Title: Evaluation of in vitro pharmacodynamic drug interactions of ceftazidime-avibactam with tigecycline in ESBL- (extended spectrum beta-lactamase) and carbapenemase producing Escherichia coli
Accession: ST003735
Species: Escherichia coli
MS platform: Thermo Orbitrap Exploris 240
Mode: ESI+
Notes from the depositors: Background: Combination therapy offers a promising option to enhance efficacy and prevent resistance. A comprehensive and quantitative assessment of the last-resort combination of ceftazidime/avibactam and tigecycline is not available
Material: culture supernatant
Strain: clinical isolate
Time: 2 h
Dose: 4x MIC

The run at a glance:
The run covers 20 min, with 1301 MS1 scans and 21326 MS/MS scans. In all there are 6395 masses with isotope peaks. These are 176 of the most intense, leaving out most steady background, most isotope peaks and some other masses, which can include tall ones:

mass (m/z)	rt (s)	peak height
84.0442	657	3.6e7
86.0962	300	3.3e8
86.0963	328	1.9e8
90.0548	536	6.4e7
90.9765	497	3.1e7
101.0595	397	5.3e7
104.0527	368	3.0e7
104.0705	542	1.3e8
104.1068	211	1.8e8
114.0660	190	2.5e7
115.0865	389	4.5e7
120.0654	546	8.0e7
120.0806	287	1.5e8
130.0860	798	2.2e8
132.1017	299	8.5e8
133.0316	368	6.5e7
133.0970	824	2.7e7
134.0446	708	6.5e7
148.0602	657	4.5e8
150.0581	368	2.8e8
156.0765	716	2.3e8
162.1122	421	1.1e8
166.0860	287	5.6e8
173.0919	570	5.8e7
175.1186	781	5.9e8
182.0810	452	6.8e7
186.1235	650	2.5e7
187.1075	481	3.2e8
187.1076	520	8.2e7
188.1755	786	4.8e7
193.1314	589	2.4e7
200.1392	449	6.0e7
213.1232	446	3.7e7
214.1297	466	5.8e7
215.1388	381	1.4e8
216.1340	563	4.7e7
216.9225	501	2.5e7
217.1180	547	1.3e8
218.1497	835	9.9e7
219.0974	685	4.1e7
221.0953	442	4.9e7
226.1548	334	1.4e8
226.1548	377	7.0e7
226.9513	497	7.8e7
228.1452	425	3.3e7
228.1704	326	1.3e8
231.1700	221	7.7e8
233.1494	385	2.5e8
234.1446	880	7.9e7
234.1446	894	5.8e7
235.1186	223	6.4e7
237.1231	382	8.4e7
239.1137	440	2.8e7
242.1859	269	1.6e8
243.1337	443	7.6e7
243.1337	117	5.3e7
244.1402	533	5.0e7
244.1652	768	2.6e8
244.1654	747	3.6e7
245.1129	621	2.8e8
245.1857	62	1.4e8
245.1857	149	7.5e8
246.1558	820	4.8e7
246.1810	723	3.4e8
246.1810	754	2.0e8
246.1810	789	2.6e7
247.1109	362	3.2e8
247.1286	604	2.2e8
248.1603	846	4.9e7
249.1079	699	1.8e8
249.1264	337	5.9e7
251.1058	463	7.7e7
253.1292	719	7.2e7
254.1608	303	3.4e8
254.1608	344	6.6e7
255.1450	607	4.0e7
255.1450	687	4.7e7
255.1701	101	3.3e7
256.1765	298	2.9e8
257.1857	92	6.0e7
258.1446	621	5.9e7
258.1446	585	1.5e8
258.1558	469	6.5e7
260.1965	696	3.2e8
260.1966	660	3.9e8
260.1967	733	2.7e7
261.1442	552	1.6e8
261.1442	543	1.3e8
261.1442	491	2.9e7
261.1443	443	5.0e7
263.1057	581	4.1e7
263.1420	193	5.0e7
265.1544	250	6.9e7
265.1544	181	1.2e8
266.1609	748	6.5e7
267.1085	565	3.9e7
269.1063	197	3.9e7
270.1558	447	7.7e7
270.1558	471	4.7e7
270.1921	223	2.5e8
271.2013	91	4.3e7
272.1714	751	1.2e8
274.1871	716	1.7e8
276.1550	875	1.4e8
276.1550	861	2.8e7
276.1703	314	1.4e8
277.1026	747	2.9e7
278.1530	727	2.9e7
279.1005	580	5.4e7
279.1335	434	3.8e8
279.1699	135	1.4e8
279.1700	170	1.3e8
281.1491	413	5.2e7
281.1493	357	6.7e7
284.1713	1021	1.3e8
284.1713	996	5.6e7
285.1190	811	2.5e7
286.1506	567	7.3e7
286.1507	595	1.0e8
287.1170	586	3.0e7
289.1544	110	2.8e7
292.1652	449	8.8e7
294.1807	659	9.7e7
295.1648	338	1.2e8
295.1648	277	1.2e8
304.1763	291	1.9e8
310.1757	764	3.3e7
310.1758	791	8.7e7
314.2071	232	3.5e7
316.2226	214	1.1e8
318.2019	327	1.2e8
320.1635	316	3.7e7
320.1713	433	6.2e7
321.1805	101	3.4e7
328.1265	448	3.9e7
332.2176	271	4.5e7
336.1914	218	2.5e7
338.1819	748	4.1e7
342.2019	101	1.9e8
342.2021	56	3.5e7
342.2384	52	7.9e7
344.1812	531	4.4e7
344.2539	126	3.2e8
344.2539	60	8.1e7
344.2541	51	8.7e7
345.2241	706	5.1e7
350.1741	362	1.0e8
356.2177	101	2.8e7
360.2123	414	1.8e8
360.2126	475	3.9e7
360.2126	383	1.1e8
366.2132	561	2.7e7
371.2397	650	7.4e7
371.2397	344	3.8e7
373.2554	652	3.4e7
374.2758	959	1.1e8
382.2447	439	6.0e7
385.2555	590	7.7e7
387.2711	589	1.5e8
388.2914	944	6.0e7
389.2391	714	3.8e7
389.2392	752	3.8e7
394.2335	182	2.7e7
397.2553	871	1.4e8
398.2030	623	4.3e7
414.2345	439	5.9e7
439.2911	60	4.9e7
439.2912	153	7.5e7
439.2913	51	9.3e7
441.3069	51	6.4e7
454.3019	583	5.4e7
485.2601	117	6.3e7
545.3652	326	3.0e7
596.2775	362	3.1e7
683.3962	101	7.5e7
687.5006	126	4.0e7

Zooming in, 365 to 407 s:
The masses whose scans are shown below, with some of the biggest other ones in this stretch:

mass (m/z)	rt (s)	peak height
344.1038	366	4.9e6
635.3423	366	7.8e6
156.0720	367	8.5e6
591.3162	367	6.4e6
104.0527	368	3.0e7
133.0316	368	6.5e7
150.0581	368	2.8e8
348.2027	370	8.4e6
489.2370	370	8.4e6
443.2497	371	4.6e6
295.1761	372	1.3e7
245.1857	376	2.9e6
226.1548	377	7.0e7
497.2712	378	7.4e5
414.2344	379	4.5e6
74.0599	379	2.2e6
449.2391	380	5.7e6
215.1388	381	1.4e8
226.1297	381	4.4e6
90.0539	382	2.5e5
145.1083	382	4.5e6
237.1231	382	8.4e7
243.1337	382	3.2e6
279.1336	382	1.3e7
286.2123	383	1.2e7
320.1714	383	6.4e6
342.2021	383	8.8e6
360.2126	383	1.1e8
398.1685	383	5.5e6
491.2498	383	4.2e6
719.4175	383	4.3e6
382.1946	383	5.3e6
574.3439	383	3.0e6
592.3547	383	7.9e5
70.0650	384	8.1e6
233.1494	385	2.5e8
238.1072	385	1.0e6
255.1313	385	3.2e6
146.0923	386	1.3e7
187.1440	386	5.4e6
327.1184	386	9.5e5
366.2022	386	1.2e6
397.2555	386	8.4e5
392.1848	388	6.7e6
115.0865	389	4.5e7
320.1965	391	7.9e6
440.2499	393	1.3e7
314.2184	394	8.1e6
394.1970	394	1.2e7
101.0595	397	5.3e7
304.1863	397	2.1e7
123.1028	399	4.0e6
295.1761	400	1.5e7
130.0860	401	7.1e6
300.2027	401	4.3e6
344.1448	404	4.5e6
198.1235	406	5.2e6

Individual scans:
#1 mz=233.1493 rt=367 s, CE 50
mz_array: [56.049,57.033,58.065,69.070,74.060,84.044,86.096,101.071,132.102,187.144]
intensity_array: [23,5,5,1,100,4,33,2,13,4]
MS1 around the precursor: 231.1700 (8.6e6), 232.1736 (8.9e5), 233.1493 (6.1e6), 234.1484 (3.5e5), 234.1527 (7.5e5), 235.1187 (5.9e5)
C10H21N2O4+; most likely C10H20N2O4 as [M+H]+. No structure assigned. (p = 0.99). Likely class: Carboxylic acids and derivatives.
Annotated peaks: m/z 187.144 C9H19N2O2+ loss of CH2O2; m/z 132.102 C6H14NO2+ loss of C4H7NO2; m/z 86.096 C5H12N+ loss of C5H9NO4; m/z 74.060 C3H8NO+ loss of C7H13NO3; m/z 58.065 C3H8N+ loss of C7H13NO4; m/z 57.033 C3H5O+ loss of C7H16N2O3; m/z 56.049 C3H6N+ loss of C7H15NO4

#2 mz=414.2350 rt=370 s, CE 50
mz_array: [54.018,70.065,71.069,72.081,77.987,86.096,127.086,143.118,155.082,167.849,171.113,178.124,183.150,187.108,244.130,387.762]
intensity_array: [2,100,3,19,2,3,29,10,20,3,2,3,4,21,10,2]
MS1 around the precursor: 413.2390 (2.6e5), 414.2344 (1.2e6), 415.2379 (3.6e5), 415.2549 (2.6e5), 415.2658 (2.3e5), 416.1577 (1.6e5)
[M+H]+ of C18H31N5O6; a weak lead is CC(N)C(=O)NC(C(=O)NCC(=O)N1CCCC1C(=O)NC(C)C(=O)O)C(C)C or something close to it. (p = 0.51). Likely class: Polypeptides.
Possible structures for C18H31N5O6 [M+H]+ (probability): 39% CC(N)C(=O)NC(C(=O)NCC(=O)N1CCCC1C(=O)NC(C)C(=O)O)C(C)C; 3% CC(NC(=O)C1CCCN1C(=O)CNC(=O)C(C)NC(=O)C(N)C(C)C)C(=O)O (in silico); 58% none of these
Annotated peaks: m/z 244.130 C10H18N3O4+ loss of C8H14N2O2; m/z 187.108 C8H15N2O3+; m/z 155.082 C7H11N2O2+; m/z 143.118 C7H15N2O+; m/z 127.086 C6H11N2O+; m/z 72.081 C4H10N+; m/z 70.065 C4H8N+

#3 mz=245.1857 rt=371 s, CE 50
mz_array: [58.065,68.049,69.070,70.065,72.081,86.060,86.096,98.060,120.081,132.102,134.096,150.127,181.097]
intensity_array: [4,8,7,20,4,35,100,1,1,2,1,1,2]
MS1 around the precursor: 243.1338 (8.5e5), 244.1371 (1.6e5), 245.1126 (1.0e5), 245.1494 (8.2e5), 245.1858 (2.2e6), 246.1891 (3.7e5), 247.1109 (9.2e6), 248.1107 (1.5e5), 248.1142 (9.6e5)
[M+H]+ of C12H24N2O3; a weak lead is Leucylleucine, CC(C)CC(N)C(=O)NC(CC(C)C)C(=O)O or something close to it. (p = 0.69). Likely class: Carboxylic acids and derivatives.
Possible structures for C12H24N2O3 [M+H]+ (probability): 10% Leucylleucine, CC(C)CC(N)C(=O)NC(CC(C)C)C(=O)O; 5% Isoleucylisoleucine, CCC(C)C(N)C(=O)NC(C(=O)O)C(C)CC; 4% H-Leu-Ile-OH, CCC(C)C(NC(=O)C(N)CC(C)C)C(=O)O; 81% none of these
Annotated peaks: m/z 86.096 C5H12N+ loss of C7H13NO3; m/z 86.060 C4H8NO+ loss of C8H17NO2; m/z 72.081 C4H10N+ loss of C8H15NO3; m/z 70.065 C4H8N+ loss of C8H17NO3; m/z 69.070 C5H9+ loss of C7H16N2O3; m/z 68.049 C4H6N+ loss of C8H19NO3

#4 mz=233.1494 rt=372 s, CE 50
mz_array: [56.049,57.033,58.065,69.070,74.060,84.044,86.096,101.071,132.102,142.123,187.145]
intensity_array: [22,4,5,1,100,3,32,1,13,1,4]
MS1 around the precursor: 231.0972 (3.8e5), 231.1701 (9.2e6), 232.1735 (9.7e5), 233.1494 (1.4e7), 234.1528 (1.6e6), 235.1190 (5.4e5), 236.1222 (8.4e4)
C10H21N2O4+; most likely C10H20N2O4 as [M+H]+. No structure assigned. (p = 0.99). Likely class: Carboxylic acids and derivatives.
Annotated peaks: m/z 132.102 C6H14NO2+ loss of C4H7NO2; m/z 86.096 C5H12N+ loss of C5H9NO4; m/z 74.060 C3H8NO+ loss of C7H13NO3; m/z 58.065 C3H8N+ loss of C7H13NO4; m/z 57.033 C3H5O+ loss of C7H16N2O3; m/z 56.049 C3H6N+ loss of C7H15NO4

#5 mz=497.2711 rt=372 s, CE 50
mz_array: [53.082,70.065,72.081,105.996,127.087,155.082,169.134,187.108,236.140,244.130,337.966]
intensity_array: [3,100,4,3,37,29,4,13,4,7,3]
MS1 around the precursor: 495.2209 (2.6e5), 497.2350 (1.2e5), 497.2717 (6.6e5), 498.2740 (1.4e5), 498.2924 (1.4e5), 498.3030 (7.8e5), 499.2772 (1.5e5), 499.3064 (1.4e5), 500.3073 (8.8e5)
[M+H]+ of C22H36N6O7; a weak lead is CC(NC(=O)C1CCCN1C(=O)CNC(=O)C(NC(=O)C1CCCN1C(=O)CN)C(C)C)C(=O)O or something close to it. (p = 0.55). Likely class: Polypeptides.
Annotated peaks: m/z 244.130 C10H18N3O4+; m/z 187.108 C8H15N2O3+; m/z 169.134 C9H17N2O+; m/z 155.082 C7H11N2O2+; m/z 127.087 C6H11N2O+; m/z 70.065 C4H8N+

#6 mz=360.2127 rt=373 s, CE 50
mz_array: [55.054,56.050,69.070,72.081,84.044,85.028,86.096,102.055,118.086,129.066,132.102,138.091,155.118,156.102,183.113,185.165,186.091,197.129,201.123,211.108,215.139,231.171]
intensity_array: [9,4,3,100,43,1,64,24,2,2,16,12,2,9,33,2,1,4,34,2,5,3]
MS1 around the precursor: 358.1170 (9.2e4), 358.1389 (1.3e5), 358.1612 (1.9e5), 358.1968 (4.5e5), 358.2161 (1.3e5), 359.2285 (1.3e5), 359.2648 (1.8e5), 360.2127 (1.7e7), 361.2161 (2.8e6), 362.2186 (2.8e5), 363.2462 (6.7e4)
[M+H]+ of C16H29N3O6; a weak lead is Glu-Val-Leu, CC(C)CC(NC(=O)C(NC(=O)C(N)CCC(=O)O)C(C)C)C(=O)O or something close to it. (p = 0.52). Likely class: Polypeptides.
Annotated peaks: m/z 215.139 C10H19N2O3+ loss of C6H11NO3; m/z 201.123 C9H17N2O3+ loss of C7H13NO3; m/z 197.129 C10H17N2O2+ loss of C6H13NO4; m/z 183.113 C9H15N2O2+ loss of C7H15NO4; m/z 156.102 C8H14NO2+; m/z 138.091 C8H12NO+; m/z 132.102 C6H14NO2+; m/z 102.055 C4H8NO2+; m/z 86.096 C5H12N+; m/z 84.044 C4H6NO+; m/z 72.081 C4H10N+; m/z 56.050 C3H6N+; m/z 55.054 C4H7+

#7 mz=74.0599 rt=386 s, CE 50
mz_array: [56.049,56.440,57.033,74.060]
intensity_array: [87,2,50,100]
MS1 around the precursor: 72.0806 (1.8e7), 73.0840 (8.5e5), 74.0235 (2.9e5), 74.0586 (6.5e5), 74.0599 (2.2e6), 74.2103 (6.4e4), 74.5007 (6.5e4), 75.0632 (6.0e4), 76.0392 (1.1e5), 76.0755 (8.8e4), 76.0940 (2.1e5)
The ion is C3H8NO+. May be an in-source fragment. (p = 1.00).
Annotated peaks: m/z 74.060 precursor; m/z 57.033 C3H5O+ loss of NH3; m/z 56.049 C3H6N+ loss of H2O

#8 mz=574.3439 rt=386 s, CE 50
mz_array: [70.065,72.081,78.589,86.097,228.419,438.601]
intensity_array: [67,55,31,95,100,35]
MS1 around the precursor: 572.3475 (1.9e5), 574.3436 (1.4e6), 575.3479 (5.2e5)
Tentative composition C26H48N5O9+. This ion alone may not settle the call. (p = 0.77).
Annotated peaks: m/z 86.097 C5H12N+; m/z 72.081 C4H10N+; m/z 70.065 C4H8N+

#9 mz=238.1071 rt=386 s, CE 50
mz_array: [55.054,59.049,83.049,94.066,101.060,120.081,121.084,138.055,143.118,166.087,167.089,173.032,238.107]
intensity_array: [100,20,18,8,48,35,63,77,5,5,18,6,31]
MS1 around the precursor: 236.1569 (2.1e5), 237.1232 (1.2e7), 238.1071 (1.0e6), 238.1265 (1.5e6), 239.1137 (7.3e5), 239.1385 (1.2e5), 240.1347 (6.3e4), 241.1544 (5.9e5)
C12H16NO4+; most likely C12H16NO4 as [M]+. No structure assigned. (p = 0.81) The spectrum may be mixed.
Possible structures for C12H16NO4 [M]+ (probability): 14% Cc1ccc(C(=O)O)c[n+]1CCCCC(=O)O (in silico); 3% Cc1cc(C(=O)O)cc[n+]1CCCCC(=O)O (in silico); 83% none of these
Annotated peaks: m/z 238.107 precursor; m/z 166.087 C9H12NO2+ loss of C3H4O2; m/z 138.055 C7H8NO2+ loss of C5H8O2; m/z 120.081 C8H10N+ loss of C4H6O4; m/z 101.060 C5H9O2+ loss of C7H7NO2; m/z 94.066 C6H8N+ loss of C6H8O4; m/z 83.049 C5H7O+ loss of C7H9NO3; m/z 59.049 C3H7O+ loss of C9H9NO3; m/z 55.054 C4H7+ loss of C8H9NO4

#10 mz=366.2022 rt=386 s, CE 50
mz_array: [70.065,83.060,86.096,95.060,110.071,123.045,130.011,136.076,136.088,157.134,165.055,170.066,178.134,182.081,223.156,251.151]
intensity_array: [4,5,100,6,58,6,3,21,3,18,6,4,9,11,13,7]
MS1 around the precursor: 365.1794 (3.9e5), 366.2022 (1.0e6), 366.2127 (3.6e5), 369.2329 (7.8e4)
C18H28N3O5+; most likely C18H27N3O5 as [M+H]+. No structure assigned. (p = 1.00). Likely class: Polypeptides.
Possible structures for C18H27N3O5 [M+H]+ (probability): 16% Leu-Ala-Tyr, CC(C)CC(N)C(=O)NC(C)C(=O)NC(Cc1ccc(O)cc1)C(=O)O; 10% Ile-Ala-Tyr, CCC(C)C(N)C(=O)NC(C)C(=O)NC(Cc1ccc(O)cc1)C(=O)O; 74% none of these
Annotated peaks: m/z 223.156 C13H21NO2+•; m/z 182.081 C9H12NO3+ loss of C9H16N2O2; m/z 178.134 C10H16N3+ loss of C8H12O5; m/z 165.055 C9H9O3+; m/z 157.134 C8H17N2O+; m/z 136.076 C8H10NO+; m/z 123.045 C7H7O2+; m/z 110.071 C5H8N3+; m/z 95.060 C5H7N2+; m/z 86.096 C5H12N+; m/z 83.060 C4H7N2+

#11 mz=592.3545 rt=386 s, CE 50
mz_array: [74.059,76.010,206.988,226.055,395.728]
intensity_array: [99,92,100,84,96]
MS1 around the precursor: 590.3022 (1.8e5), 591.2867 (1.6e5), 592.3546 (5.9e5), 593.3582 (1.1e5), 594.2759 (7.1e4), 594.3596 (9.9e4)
Tentative composition C26H50N5O10+. This ion alone may not settle the call. (p = 0.59).
Annotated peaks: m/z 226.055 C6H12NO8+; m/z 206.988 C4H3N2O8+; m/z 74.059 C3H8NO+

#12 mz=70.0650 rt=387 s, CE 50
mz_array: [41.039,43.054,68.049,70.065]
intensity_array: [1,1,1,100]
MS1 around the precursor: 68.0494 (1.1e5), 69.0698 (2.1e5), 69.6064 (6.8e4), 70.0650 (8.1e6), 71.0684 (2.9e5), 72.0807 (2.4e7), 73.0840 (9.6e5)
The ion is C4H8N+. (p = 0.99).
Annotated peaks: m/z 70.065 precursor; m/z 43.054 C3H7+ loss of HCN; m/z 41.039 C3H5+ loss of CH3N

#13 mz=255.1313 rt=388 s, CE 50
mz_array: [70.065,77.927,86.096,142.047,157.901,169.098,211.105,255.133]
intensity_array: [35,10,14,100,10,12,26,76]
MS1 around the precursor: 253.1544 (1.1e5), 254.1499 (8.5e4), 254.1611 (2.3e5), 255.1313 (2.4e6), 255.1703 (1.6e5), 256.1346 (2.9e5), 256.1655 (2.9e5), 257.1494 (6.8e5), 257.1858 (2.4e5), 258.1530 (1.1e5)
This mass peaks at the same time as that of scan 1, and together they fit one molecule, C10H20N2O4, as [M+H]+ there and [M+Na]+ here. Going by this scan only: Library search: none. Formula candidates: C10H20N2NaO4+ 0.41. Fragments with one fitting formula: 86.096 C5H12N+, 70.065 C4H8N+.

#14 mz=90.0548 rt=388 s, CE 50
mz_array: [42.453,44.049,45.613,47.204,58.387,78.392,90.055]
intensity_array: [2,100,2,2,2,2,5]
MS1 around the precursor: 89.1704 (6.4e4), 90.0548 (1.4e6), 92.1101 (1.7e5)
C3H8NO2+; most likely C3H7NO2 as [M+H]+. No structure assigned. A better scan would help confirm this. (p = 0.78).
Possible structures for C3H7NO2 [M+H]+ (probability): 31% Alanine, CC(N)C(=O)O; 69% none of these
Annotated peaks: m/z 90.055 precursor; m/z 44.049 C2H6N+ loss of CH2O2

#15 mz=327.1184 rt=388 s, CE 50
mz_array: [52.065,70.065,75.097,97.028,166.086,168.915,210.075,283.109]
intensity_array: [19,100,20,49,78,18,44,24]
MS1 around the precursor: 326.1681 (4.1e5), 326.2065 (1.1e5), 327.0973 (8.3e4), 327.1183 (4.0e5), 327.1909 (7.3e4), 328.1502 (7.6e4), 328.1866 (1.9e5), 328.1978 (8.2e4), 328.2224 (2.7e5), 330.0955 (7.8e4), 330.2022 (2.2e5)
Tentative composition C14H19N2O7+. A better scan would help confirm this. (p = 0.80).
Annotated peaks: m/z 210.075 C10H12NO4+ loss of C4H7NO3; m/z 166.086 C9H12NO2+ loss of C5H7NO5; m/z 97.028 C5H5O2+; m/z 70.065 C4H8N+

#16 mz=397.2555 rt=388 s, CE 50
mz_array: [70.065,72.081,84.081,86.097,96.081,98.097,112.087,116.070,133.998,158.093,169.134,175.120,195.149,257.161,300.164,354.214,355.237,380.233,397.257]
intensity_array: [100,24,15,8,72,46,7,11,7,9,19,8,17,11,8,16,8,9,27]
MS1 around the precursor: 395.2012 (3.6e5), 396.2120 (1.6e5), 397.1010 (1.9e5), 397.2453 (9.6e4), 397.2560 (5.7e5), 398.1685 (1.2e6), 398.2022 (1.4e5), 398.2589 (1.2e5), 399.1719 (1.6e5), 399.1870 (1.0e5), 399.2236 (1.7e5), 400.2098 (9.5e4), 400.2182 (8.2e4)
Tentative composition C18H33N6O4+. (p = 0.53).
Annotated peaks: m/z 397.257 precursor; m/z 354.214 C16H28N5O4+ loss of C2H5N; m/z 257.161 C11H21N4O3+ loss of C7H12N2O; m/z 195.149 C11H19N2O+; m/z 169.134 C9H17N2O+; m/z 158.093 C6H12N3O2+; m/z 116.070 C5H10NO2+; m/z 112.087 C5H10N3+; m/z 98.097 C6H12N+; m/z 96.081 C6H10N+; m/z 86.097 C5H12N+; m/z 84.081 C5H10N+; m/z 72.081 C4H10N+; m/z 70.065 C4H8N+

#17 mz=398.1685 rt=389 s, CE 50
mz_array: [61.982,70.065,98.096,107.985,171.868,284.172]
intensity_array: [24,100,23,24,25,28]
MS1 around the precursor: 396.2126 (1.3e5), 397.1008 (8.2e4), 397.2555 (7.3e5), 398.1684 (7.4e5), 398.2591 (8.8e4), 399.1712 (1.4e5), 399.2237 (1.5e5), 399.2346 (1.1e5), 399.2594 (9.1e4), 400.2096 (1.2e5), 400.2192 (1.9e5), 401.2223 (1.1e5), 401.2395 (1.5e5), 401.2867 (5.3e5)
This mass peaks at the same time as that of scan 6, and the two masses fit one molecule, C16H29N3O6, as [M+H]+ there and [M+K]+ here. From this scan alone: Tentative composition C19H25N3NaO5+. This ion alone may not settle the call. (p = 0.85).
Annotated peaks: m/z 98.096 C6H12N+; m/z 70.065 C4H8N+

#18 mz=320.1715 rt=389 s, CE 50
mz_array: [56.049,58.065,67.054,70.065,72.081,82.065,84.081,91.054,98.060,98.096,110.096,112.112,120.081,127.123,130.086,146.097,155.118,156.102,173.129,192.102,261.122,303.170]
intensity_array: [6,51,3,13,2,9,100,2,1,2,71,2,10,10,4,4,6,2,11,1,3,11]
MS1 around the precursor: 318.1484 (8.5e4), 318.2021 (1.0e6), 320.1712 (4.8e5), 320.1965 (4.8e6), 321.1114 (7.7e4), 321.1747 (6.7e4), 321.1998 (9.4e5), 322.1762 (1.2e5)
C15H22N5O3+; most likely C15H21N5O3 as [M+H]+. No structure assigned. A better scan would help confirm this. (p = 0.92) The spectrum may be mixed.
Possible structures for C15H21N5O3 [M+H]+ (probability): 39% N=C(N)NCCCC1NC(=O)C(Cc2ccc(O)cc2)NC1=O; 61% none of these
Annotated peaks: m/z 173.129 C8H17N2O2+ loss of C7H5N3O; m/z 155.118 C8H15N2O+ loss of C7H7N3O2; m/z 130.086 C6H12NO2+ loss of C9H10N4O; m/z 127.123 C7H15N2+ loss of C8H7N3O3; m/z 120.081 C8H10N+; m/z 110.096 C7H12N+; m/z 84.081 C5H10N+; m/z 82.065 C5H8N+; m/z 70.065 C4H8N+; m/z 58.065 C3H8N+; m/z 56.049 C3H6N+

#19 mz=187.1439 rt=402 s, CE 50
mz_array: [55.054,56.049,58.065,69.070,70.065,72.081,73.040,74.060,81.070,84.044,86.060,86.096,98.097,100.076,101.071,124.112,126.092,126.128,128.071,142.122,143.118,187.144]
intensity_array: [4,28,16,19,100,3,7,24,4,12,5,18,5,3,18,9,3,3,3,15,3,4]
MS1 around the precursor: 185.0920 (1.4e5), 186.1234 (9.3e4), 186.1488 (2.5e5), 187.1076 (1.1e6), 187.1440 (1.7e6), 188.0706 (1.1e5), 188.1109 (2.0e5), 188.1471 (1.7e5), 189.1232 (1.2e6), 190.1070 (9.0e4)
The ion is C9H19N2O2+. May be an in-source fragment. (p = 0.99).
Annotated peaks: m/z 187.144 precursor; m/z 142.122 C8H16NO+ loss of CH3NO; m/z 124.112 C8H14N+ loss of CH5NO2; m/z 101.071 C4H9N2O+ loss of C5H10O; m/z 98.097 C6H12N+ loss of C3H7NO2; m/z 86.096 C5H12N+ loss of C4H7NO2; m/z 86.060 C4H8NO+ loss of C5H11NO; m/z 84.044 C4H6NO+ loss of C5H13NO; m/z 81.070 C6H9+ loss of C3H10N2O2; m/z 74.060 C3H8NO+ loss of C6H11NO; m/z 73.040 C2H5N2O+ loss of C7H14O; m/z 70.065 C4H8N+ loss of C5H11NO2; m/z 69.070 C5H9+ loss of C4H10N2O2; m/z 58.065 C3H8N+ loss of C6H11NO2; m/z 56.049 C3H6N+ loss of C6H13NO2; m/z 55.054 C4H7+ loss of C5H12N2O2

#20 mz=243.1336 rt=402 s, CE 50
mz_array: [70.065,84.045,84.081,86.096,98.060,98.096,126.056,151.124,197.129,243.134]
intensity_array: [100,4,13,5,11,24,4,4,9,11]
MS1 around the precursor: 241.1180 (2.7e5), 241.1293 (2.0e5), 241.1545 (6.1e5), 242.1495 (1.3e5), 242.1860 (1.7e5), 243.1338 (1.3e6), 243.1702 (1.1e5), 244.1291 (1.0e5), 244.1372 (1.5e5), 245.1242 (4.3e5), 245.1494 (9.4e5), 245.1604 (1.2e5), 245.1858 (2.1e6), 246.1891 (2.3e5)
C11H19N2O4+; most likely C11H18N2O4 as [M+H]+. No structure assigned. (p = 0.95). Likely class: Carboxylic acids and derivatives.
Annotated peaks: m/z 243.134 precursor; m/z 197.129 C10H17N2O2+ loss of CH2O2; m/z 151.124 C9H15N2+ loss of C2H4O4; m/z 126.056 C6H8NO2+ loss of C5H11NO2; m/z 98.096 C6H12N+ loss of C5H7NO4; m/z 98.060 C5H8NO+ loss of C6H11NO3; m/z 86.096 C5H12N+ loss of C6H7NO4; m/z 84.081 C5H10N+ loss of C6H9NO4; m/z 84.045 C4H6NO+ loss of C7H13NO3; m/z 70.065 C4H8N+ loss of C7H11NO4

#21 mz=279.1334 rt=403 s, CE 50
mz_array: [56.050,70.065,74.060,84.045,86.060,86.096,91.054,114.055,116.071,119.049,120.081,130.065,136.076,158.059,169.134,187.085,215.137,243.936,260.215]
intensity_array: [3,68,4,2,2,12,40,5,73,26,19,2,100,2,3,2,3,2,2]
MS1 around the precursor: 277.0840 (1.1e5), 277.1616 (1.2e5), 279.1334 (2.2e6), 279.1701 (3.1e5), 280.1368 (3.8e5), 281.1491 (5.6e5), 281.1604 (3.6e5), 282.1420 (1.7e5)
Level 2: tyrosyl-proline | C14H18N2O4 | [M+H]+ | NC(Cc1ccc(O)cc1)C(=O)N1CCCC1C(=O)O. Compound class: Organic acids and derivatives / Carboxylic acids and derivatives.
Annotated peaks: m/z 136.076 C8H10NO+ tyrosine immonium; m/z 120.081 C8H10N+ phenylalanine immonium; m/z 119.049 C8H7O+ loss of C6H12N2O3; m/z 116.071 C5H10NO2+ from *N1CCCC1C(=O)O; m/z 114.055 C5H8NO2+ from *N1CCCC1C(=O)O; m/z 91.054 C7H7+ benzyl/tropylium; m/z 86.096 C5H12N+ loss of C9H7NO4; m/z 84.045 C4H6NO+ loss of C10H13NO3; m/z 70.065 C4H8N+ pyrrolinium (proline/pyrrolidine immonium)

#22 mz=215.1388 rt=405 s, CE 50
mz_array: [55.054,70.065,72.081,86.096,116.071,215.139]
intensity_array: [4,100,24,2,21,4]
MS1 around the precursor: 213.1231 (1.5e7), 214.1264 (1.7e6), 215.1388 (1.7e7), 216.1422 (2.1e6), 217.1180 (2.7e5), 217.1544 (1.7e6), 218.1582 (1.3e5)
[M+H]+, C10H18N2O3, CC(C)C(NC(=O)C1CCCN1)C(=O)O, H-Pro-Val-OH [level 2]. Compound class: Carboxylic acids and derivatives.
Annotated peaks: m/z 215.139 precursor; m/z 116.071 C5H10NO2+ from *NC(C(=O)O)C(C)C; m/z 86.096 C5H12N+ loss of C5H7NO3; m/z 72.081 C4H10N+ valine immonium; m/z 70.065 C4H8N+ pyrrolinium (proline/pyrrolidine immonium); m/z 55.054 C4H7+ loss of C6H12N2O3

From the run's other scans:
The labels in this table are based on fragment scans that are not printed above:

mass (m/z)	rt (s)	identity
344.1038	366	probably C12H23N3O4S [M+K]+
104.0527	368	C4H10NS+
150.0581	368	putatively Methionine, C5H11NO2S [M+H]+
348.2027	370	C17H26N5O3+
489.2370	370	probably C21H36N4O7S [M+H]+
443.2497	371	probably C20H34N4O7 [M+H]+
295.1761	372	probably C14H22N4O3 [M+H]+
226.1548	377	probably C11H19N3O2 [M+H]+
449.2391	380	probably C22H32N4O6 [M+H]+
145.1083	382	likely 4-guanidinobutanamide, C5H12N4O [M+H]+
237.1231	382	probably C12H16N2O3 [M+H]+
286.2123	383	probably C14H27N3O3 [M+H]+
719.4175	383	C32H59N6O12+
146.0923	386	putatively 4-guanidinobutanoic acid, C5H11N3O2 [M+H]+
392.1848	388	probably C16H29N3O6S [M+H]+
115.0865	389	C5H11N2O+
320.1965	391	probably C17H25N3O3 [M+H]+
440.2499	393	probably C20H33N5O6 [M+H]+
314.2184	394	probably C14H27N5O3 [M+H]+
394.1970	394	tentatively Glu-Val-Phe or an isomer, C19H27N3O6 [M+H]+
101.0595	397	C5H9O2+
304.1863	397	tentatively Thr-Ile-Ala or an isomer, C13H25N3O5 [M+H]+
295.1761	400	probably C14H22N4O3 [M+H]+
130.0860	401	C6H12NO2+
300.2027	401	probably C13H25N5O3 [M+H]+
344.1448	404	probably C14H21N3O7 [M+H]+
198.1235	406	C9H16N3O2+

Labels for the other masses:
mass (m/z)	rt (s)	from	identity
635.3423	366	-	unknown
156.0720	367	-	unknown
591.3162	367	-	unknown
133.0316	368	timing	probably [M+H-NH3]+ of the molecule that gives 150.0581 (putatively Methionine)
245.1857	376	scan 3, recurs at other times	tentatively Leucylleucine or an isomer, C12H24N2O3 [M+H]+ (perhaps background, or a peak's tail)
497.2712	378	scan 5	tentatively CC(NC(=O)C1CCCN1C(=O)CNC(=O)C(NC(=O)C1CCCN1C(=O)CN)C(C)C)C(=O)O or an isomer, C22H36N6O7 [M+H]+
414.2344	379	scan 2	tentatively CC(N)C(=O)NC(C(=O)NCC(=O)N1CCCC1C(=O)NC(C)C(=O)O)C(C)C or an isomer, C18H31N5O6 [M+H]+
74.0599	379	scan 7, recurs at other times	C3H8NO+ (perhaps background, or a peak's tail)
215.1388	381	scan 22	putatively H-Pro-Val-OH, C10H18N2O3 [M+H]+
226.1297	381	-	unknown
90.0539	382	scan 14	probably C3H7NO2 [M+H]+
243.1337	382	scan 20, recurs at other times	probably C11H18N2O4 [M+H]+ (perhaps background, or a peak's tail)
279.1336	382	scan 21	putatively tyrosyl-proline, C14H18N2O4 [M+H]+
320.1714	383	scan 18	probably C15H21N5O3 [M+H]+ (the spectrum may be mixed)
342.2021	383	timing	probably [M+H-H2O]+ of the molecule that gives 360.2126 (tentatively Glu-Val-Leu or an isomer)
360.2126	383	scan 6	tentatively Glu-Val-Leu or an isomer, C16H29N3O6 [M+H]+
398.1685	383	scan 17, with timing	tentatively C19H25N3NaO5+, though it may just be [M+K]+ of the molecule that gives 360.2126 (tentatively Glu-Val-Leu or an isomer)
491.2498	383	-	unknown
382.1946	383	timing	probably [M+Na]+ of the molecule that gives 360.2126 (tentatively Glu-Val-Leu or an isomer)
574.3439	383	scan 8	tentatively C26H48N5O9+
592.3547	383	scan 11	tentatively C26H50N5O10+
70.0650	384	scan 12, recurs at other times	C4H8N+ (perhaps background, or a peak's tail)
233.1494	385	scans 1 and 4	probably C10H20N2O4 [M+H]+
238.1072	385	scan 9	probably C12H16NO4 [M]+ (the spectrum may be mixed)
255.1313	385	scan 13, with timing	probably [M+Na]+ of the molecule that gives 233.1494 (C10H20N2O4)
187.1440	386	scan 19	C9H19N2O2+
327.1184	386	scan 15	tentatively C14H19N2O7+
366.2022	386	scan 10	probably C18H27N3O5 [M+H]+
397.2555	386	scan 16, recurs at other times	tentatively C18H33N6O4+ (perhaps background, or a peak's tail)
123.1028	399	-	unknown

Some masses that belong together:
- At 368 s, 2 masses probably come from one molecule, putatively Methionine (C5H11NO2S): 150.0581 [M+H]+ and 133.0316 [M+H-NH3]+.
- At 383 s, 3 masses probably come from one molecule, tentatively Glu-Val-Leu or an isomer (C16H29N3O6): 360.2126 [M+H]+, 382.1946 [M+Na]+ and 342.2021 [M+H-H2O]+.
- At 385 s, 2 masses probably come from one molecule, C10H20N2O4: 233.1494 [M+H]+ and 255.1313 [M+Na]+.